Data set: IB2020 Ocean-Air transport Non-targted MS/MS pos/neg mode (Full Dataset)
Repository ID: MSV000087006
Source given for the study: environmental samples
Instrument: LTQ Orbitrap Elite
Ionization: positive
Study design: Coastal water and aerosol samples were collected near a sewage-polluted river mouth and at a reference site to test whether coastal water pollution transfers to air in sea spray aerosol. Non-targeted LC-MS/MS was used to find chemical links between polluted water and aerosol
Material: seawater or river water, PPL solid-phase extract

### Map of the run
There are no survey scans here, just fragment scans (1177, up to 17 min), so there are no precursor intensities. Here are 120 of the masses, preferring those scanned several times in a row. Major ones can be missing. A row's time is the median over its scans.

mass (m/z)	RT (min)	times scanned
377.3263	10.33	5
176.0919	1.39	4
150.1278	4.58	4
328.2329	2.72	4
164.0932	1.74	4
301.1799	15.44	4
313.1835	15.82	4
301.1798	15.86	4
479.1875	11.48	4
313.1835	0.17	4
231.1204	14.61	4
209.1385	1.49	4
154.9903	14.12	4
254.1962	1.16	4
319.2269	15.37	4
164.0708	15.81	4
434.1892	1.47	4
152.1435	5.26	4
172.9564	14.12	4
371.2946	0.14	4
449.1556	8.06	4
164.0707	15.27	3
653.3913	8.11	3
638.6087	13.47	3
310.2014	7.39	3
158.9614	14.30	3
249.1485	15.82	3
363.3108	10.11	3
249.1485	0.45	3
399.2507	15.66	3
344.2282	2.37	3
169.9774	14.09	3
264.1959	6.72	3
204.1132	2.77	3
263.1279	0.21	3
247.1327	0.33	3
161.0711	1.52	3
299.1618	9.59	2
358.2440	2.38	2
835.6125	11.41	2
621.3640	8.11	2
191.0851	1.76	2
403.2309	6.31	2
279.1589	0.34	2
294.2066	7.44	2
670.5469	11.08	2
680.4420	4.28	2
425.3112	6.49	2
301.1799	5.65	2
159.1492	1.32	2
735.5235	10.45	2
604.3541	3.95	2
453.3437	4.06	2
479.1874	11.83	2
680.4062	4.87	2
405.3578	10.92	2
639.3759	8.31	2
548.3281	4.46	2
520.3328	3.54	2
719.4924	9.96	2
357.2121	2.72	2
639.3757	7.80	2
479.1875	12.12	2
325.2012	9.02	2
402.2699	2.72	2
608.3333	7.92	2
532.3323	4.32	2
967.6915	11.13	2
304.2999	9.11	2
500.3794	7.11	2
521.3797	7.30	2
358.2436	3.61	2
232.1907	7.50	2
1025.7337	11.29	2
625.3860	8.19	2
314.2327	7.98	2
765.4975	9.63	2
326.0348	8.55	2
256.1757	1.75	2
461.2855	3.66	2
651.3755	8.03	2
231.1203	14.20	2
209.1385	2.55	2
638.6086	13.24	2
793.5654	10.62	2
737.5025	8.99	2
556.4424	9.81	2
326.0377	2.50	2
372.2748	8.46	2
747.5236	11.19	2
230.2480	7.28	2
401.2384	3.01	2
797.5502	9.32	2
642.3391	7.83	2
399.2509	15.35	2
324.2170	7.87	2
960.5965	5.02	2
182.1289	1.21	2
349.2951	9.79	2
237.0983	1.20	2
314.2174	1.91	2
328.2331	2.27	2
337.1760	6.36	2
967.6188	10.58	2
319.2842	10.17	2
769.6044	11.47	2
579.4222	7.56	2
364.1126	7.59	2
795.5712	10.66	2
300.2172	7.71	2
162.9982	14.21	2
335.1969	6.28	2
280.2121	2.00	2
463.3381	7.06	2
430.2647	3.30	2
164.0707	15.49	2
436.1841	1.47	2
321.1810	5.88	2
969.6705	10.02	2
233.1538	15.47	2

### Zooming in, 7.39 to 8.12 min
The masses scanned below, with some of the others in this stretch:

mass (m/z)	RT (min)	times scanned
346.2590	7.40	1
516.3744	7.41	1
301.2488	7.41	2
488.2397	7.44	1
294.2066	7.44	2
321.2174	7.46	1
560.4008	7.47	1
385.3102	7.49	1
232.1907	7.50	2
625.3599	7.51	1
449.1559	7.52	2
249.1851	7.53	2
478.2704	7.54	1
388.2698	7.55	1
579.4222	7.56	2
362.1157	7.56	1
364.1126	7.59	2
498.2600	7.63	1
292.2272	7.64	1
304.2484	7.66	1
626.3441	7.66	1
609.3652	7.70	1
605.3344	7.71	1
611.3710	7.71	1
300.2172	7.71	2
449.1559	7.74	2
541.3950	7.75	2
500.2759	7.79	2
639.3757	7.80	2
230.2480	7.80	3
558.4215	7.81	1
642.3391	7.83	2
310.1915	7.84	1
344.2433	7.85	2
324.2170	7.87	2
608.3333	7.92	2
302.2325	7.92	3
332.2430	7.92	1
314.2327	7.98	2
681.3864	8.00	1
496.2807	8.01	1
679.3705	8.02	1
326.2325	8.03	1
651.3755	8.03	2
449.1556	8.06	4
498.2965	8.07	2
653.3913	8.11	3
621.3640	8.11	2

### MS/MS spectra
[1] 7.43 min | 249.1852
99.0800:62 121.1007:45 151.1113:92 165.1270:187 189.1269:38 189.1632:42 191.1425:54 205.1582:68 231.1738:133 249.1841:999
Composition C16H25O2+; not identified further.
Fragment ions: 99.0800 = C6H11O+ | 121.1007 = C9H13+ | 151.1113 = C10H15O+ | 165.1270 = C11H17O+ | 189.1269 = C13H17O+ | 189.1632 = C14H21+ | 191.1425 = C13H19O+ | 205.1582 = C14H21O+ | 231.1738 = C16H23O+ | 249.1841 = C16H25O2+ (precursor)

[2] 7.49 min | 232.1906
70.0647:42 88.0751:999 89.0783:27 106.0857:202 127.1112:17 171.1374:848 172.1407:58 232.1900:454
Level 3: related to the [M+H]+ ion of Lauryl diethanolamide, CCCCCCCCCCCC(=O)N(CCO)CCO, with -C4H8 (-56.0626 Da). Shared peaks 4, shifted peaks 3. Ion C12H26NO3+, neutral C12H25NO3. Reads as C4H8 fewer (shorter chain). The link is tentative.
Fragment ions: 70.0647 = C4H8N+ | 88.0751 = C4H10NO+ | 106.0857 = C4H12NO2+ | 127.1112 = C8H15O+ | 171.1374 = C10H19O2+ | 232.1900 = C12H26NO3+ (precursor)

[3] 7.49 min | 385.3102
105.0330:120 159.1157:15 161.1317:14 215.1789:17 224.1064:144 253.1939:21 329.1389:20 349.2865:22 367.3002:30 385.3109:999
Mass differences fit 2 H2O to 349.2865. By mass alone: 161.1317 C12H17+, 159.1157 C12H15+.

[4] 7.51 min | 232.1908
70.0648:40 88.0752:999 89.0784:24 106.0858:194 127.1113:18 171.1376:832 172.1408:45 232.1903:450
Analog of Lauryl diethanolamide (CCCCCCCCCCCC(=O)N(CCO)CCO); mass difference -56.0626, -C4H8. 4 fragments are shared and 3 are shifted. Formula C12H25NO3, [M+H]+. Suggests C4H8 fewer (shorter chain). The formula is firmer than the structure.
Fragment ions: 70.0648 = C4H8N+ | 88.0752 = C4H10NO+ | 106.0858 = C4H12NO2+ | 127.1113 = C8H15O+ | 171.1376 = C10H19O2+ | 232.1903 = C12H26NO3+ (precursor)

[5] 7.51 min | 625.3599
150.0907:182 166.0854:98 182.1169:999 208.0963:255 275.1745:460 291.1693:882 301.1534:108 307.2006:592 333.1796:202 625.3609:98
Best ion formula, uncertain: C34H49N4O7+.
Fragment ions: 150.0907 = C9H12NO+ | 166.0854 = C9H12NO2+ | 182.1169 = C10H16NO2+ | 208.0963 = C11H14NO3+ | 275.1745 = C16H23N2O2+ | 291.1693 = C16H23N2O3+ | 301.1534 = C17H21N2O3+ | 307.2006 = C17H27N2O3+ | 333.1796 = C18H25N2O4+ | 625.3609 = C34H49N4O7+ (precursor)

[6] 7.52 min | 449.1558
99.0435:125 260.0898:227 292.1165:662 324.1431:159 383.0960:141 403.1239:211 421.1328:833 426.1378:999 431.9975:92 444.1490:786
By mass alone: 99.0435 C5H7O2+.

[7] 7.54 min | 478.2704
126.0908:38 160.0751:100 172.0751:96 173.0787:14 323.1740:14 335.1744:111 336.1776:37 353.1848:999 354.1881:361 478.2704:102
Likely formula C28H35N3O4 ([M+H]+, ion C28H36N3O4+).
Fragment ions: 160.0751 = C10H10NO+ | 172.0751 = C11H10NO+ | 335.1744 = C21H23N2O2+ | 353.1848 = C21H25N2O3+ | 478.2704 = C28H36N3O4+ (precursor)

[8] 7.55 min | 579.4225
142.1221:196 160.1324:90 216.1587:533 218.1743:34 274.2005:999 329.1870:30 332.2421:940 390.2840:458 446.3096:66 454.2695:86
By mass alone: 160.1324 C8H18NO2+, 142.1221 C8H16NO+.

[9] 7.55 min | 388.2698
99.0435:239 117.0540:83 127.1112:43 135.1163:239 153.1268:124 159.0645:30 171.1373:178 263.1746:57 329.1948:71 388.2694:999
Mass differences fit C3H9N to 329.1948. Tentative formulas, best first: C20H38NO6+ 0.74. Assuming C20H38NO6+: fragment formulas: 329.1948 C17H29O6+, 171.1373 C10H19O2+, 159.0645 C7H11O4+, 153.1268 C10H17O+, 135.1163 C10H15+, 127.1112 C8H15O+, 117.0540 C5H9O3+, 99.0435 C5H7O2+.

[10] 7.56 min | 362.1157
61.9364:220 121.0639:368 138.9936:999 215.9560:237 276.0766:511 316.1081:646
[M+H]+ of C19H20ClNO4, probably bezafibrate, CC(C)(Oc1ccc(CCNC(=O)c2ccc(Cl)cc2)cc1)C(=O)O.
Fragment ions: 121.0639 = C8H9O+ | 138.9936 = C7H4ClO+ (piece *C(=O)c1ccc(Cl)cc1) | 276.0766 = C15H15ClNO2+ (piece *Oc1ccc(CCNC(=O)c2ccc(Cl)cc2)cc1) | 316.1081 = C18H19ClNO2+
Chance of each structure for C19H20ClNO4 [M+H]+: bezafibrate, CC(C)(Oc1ccc(CCNC(=O)c2ccc(Cl)cc2)cc1)C(=O)O 0.86 | not listed 0.14

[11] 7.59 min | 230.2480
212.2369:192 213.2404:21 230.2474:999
Likely formula C14H31NO ([M+H]+, ion C14H32NO+).
Fragment ions: 212.2369 = C14H30N+ | 230.2474 = C14H32NO+ (precursor)

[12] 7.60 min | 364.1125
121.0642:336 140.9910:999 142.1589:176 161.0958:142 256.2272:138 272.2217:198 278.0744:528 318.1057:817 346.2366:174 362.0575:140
Best ion formula, uncertain: C19H21ClNO4+. What was isolated is the M+2 isotope of that ion.

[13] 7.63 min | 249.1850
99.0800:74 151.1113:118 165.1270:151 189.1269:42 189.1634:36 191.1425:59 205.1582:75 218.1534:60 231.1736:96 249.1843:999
Composition C16H25O2+; not identified further. May be an in-source fragment.
Fragment ions: 99.0800 = C6H11O+ | 151.1113 = C10H15O+ | 165.1270 = C11H17O+ | 189.1269 = C13H17O+ | 189.1634 = C14H21+ | 191.1425 = C13H19O+ | 205.1582 = C14H21O+ | 231.1736 = C16H23O+ | 249.1843 = C16H25O2+ (precursor)

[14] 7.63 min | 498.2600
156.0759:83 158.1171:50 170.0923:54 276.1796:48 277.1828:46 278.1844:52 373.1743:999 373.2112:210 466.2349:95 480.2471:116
Mass differences fit H2O to 480.2471. By mass alone: 156.0759 C6H10N3O2+.

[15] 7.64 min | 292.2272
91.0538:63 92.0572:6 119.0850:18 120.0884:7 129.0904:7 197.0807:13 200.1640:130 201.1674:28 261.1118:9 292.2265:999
Likely formula C18H30NO2 ([M]+, ion C18H30NO2+).
Fragment ions: 91.0538 = C7H7+ | 119.0850 = C9H11+ | 129.0904 = C7H13O2+ | 200.1640 = C11H22NO2+ | 292.2265 = C18H30NO2+ (precursor)
Chance of each structure for C18H30NO2 [M]+: C[N+](C)(CCCCCCCCC(=O)O)Cc1ccccc1 (in silico) 0.21 | not listed 0.79

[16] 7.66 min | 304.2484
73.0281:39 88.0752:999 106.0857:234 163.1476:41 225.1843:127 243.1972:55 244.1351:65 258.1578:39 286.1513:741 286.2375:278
Mass differences fit H2O to 286.2375. By mass alone: 106.0857 C4H12NO2+, 88.0752 C4H10NO+.

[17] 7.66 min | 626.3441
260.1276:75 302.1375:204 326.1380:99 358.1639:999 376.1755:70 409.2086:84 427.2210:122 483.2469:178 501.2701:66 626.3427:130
Tentative formulas, best first: C34H48N3O8+ 0.49.

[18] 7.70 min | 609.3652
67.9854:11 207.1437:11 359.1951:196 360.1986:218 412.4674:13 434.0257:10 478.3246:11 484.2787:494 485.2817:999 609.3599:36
Best ion formula, uncertain: C34H49N4O6+.

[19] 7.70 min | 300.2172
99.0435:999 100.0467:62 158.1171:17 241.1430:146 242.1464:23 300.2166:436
Composition C16H30NO4+; not identified further. Likely class: Fatty Acyls.
Fragment ions: 99.0435 = C5H7O2+ | 241.1430 = C13H21O4+ | 300.2166 = C16H30NO4+ (precursor)
Chance of each structure for C16H30NO4 [M]+: [4-carboxy-3-[(E)-oct-2-enoyl]oxybutyl]-trimethylazanium, CCCCCC=CC(=O)OC(CC[N+](C)(C)C)CC(=O)O 0.24 | not listed 0.76

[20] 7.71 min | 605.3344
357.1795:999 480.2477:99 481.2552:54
Likely formula C34H44N4O6 ([M+H]+, ion C34H45N4O6+).
Fragment ions: 357.1795 = C20H25N2O4+ | 480.2477 = C27H34N3O5+ | 481.2552 = C29H37O6+

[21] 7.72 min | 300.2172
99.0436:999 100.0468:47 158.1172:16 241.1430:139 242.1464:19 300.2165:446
Composition C16H30NO4+; not identified further.
Fragment ions: 99.0436 = C5H7O2+ | 241.1430 = C13H21O4+ | 300.2165 = C16H30NO4+ (precursor)
Chance of each structure for C16H30NO4 [M]+: [4-carboxy-3-[(E)-oct-2-enoyl]oxybutyl]-trimethylazanium, CCCCCC=CC(=O)OC(CC[N+](C)(C)C)CC(=O)O 0.24 | not listed 0.76

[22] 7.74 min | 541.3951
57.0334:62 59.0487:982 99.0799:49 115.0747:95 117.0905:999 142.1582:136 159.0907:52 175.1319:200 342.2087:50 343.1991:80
[M+H]+ of C27H56O10, probably PPG (9), CC(O)COC(C)COC(C)COC(C)COC(C)COC(C)COC(C)COC(C)COC(C)CO. Likely class: Organooxygen compounds.
Fragment ions: 57.0334 = C3H5O+ | 59.0487 = C3H7O+ | 99.0799 = C6H11O+ | 115.0747 = C6H11O2+ | 117.0905 = C6H13O2+ | 175.1319 = C9H19O3+
Chance of each structure for C27H56O10 [M+H]+: PPG (9), CC(O)COC(C)COC(C)COC(C)COC(C)COC(C)COC(C)COC(C)COC(C)CO 0.90 | not listed 0.10

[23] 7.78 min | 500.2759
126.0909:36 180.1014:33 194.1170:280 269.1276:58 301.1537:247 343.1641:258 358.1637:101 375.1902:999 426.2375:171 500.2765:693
Tentative formulas, best first: C27H38N3O6+ 0.79. Assuming C27H38N3O6+: fragments: 426.2375 C24H32N3O4+, 375.1902 C20H27N2O5+, 358.1637 C20H24NO5+, 343.1641 C19H23N2O4+, 301.1537 C17H21N2O3+, 269.1276 C16H17N2O2+, 194.1170 C11H16NO2+.

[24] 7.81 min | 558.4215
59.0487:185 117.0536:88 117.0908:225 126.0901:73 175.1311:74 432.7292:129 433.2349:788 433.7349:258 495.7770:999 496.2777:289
Comes out with scan 22, and together they fit one molecule, C27H56O10, as [M+H]+ there and [M+NH4]+ here. That would make the ion C27H60NO10+.

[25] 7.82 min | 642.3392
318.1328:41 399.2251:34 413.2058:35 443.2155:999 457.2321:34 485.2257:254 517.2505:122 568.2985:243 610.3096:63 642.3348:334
Tentative formulas, best first: C34H48N3O9+ 0.14.

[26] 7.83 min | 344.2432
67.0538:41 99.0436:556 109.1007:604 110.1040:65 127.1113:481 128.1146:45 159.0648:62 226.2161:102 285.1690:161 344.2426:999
Composition C18H34NO5+; not identified further.
Fragment ions: 67.0538 = C5H7+ | 99.0436 = C5H7O2+ | 109.1007 = C8H13+ | 127.1113 = C8H15O+ | 159.0648 = C7H11O4+ | 226.2161 = C14H28NO+ | 285.1690 = C15H25O5+ | 344.2426 = C18H34NO5+ (precursor)

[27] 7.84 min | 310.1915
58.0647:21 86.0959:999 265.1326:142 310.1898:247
[M+H]+ of C19H23N3O; best candidate, uncertain: Benzydamine, CN(C)CCCOc1nn(Cc2ccccc2)c2ccccc12.
Fragment ions: 86.0959 = C5H12N+ | 265.1326 = C17H17N2O+ | 310.1898 = C19H24N3O+ (precursor)
Chance of each structure for C19H23N3O [M+H]+: Benzydamine, CN(C)CCCOc1nn(Cc2ccccc2)c2ccccc12 0.67 | not listed 0.33

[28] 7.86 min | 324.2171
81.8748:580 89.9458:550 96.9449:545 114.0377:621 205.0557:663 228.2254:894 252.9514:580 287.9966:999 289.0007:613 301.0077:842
Composition C18H30NO4+; not identified further. A better scan would help confirm this.

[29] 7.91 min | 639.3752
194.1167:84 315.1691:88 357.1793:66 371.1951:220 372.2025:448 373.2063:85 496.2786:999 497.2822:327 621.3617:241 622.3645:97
Best ion formula, uncertain: C35H51N4O7+.
Fragment ions: 194.1167 = C11H16NO2+ | 315.1691 = C18H23N2O3+ | 357.1793 = C20H25N2O4+ | 371.1951 = C21H27N2O4+ | 372.2025 = C21H28N2O4+• | 496.2786 = C28H38N3O5+ | 621.3617 = C35H49N4O6+

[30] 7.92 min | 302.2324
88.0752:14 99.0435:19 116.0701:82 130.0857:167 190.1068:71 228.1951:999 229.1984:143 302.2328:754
Composition C16H32NO4+; not identified further.
Fragment ions: 116.0701 = C5H10NO2+ | 130.0857 = C6H12NO2+ | 190.1068 = C8H16NO4+ | 228.1951 = C13H26NO2+ | 302.2328 = C16H32NO4+ (precursor)

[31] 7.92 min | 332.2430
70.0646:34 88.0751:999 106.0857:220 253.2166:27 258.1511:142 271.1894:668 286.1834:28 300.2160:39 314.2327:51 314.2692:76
Likely formula C17H33NO5 ([M+H]+, ion C17H34NO5+).
Fragment ions: 88.0751 = C4H10NO+ | 106.0857 = C4H12NO2+ | 271.1894 = C15H27O4+
Chance of each structure for C17H33NO5 [M+H]+: O=C(O)CCCCCCCCCCCC(=O)OCCNCCO (in silico) 0.21 | not listed 0.79

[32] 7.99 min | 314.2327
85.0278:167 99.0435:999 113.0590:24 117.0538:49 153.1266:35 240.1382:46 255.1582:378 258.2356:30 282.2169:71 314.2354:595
Mass differences fit C3H9N to 255.1582. Tentative formulas, best first: C17H32NO4+ 0.87. Assuming C17H32NO4+: peaks explained: 255.1582 C14H23O4+, 117.0538 C5H9O3+, 99.0435 C5H7O2+, 85.0278 C4H5O2+.

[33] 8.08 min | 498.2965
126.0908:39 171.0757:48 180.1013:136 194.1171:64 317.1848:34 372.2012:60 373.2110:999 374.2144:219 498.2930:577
Best ion formula, uncertain: C28H40N3O5+.
Fragment ions: 171.0757 = C7H11N2O3+ | 180.1013 = C10H14NO2+ | 194.1171 = C11H16NO2+ | 373.2110 = C21H29N2O4+ | 498.2930 = C28H40N3O5+ (precursor)

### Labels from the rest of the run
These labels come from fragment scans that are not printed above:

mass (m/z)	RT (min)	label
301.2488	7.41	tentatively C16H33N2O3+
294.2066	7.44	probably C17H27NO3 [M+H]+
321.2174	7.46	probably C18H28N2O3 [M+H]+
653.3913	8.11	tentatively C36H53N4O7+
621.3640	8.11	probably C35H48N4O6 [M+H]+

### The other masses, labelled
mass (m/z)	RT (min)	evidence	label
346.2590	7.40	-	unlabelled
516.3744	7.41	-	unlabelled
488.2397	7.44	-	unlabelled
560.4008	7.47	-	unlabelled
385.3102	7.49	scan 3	unlabelled
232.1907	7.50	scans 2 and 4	probably C12H25NO3 [M+H]+
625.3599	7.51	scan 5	tentatively C34H49N4O7+
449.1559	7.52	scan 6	unlabelled
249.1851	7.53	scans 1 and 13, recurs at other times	C16H25O2+ (perhaps background, or a peak's tail)
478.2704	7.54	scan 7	probably C28H35N3O4 [M+H]+
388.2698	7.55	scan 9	unlabelled
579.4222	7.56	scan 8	unlabelled
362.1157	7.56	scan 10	likely bezafibrate, C19H20ClNO4 [M+H]+
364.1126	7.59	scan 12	perhaps an isotope peak of C19H21ClNO4+
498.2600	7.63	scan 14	unlabelled
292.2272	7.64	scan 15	probably C18H30NO2 [M]+
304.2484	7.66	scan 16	unlabelled
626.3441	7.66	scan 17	unlabelled
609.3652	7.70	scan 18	tentatively C34H49N4O6+
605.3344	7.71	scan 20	probably C34H44N4O6 [M+H]+
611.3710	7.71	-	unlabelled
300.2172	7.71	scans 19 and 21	C16H30NO4+
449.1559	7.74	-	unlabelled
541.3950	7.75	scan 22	likely PPG (9), C27H56O10 [M+H]+, usually a lab contaminant
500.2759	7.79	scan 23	unlabelled
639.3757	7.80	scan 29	tentatively C35H51N4O7+
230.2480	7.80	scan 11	probably C14H31NO [M+H]+
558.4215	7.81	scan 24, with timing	probably [M+NH4]+ of the molecule that gives 541.3950 (likely PPG (9)), usually a lab contaminant
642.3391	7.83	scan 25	unlabelled
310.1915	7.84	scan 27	tentatively Benzydamine, C19H23N3O [M+H]+
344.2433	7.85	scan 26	C18H34NO5+
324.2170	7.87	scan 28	probably C18H30NO4+
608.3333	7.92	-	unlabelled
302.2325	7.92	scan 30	C16H32NO4+
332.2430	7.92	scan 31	probably C17H33NO5 [M+H]+
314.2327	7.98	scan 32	unlabelled
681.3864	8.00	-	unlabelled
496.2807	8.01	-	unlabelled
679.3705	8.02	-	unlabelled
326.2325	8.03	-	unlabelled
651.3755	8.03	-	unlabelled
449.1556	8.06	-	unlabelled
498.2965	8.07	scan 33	tentatively C28H40N3O5+

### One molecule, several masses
- At 7.75 min, 2 masses probably come from one molecule, likely PPG (9) (C27H56O10), usually a lab contaminant: 541.3950 [M+H]+ and 558.4215 [M+NH4]+.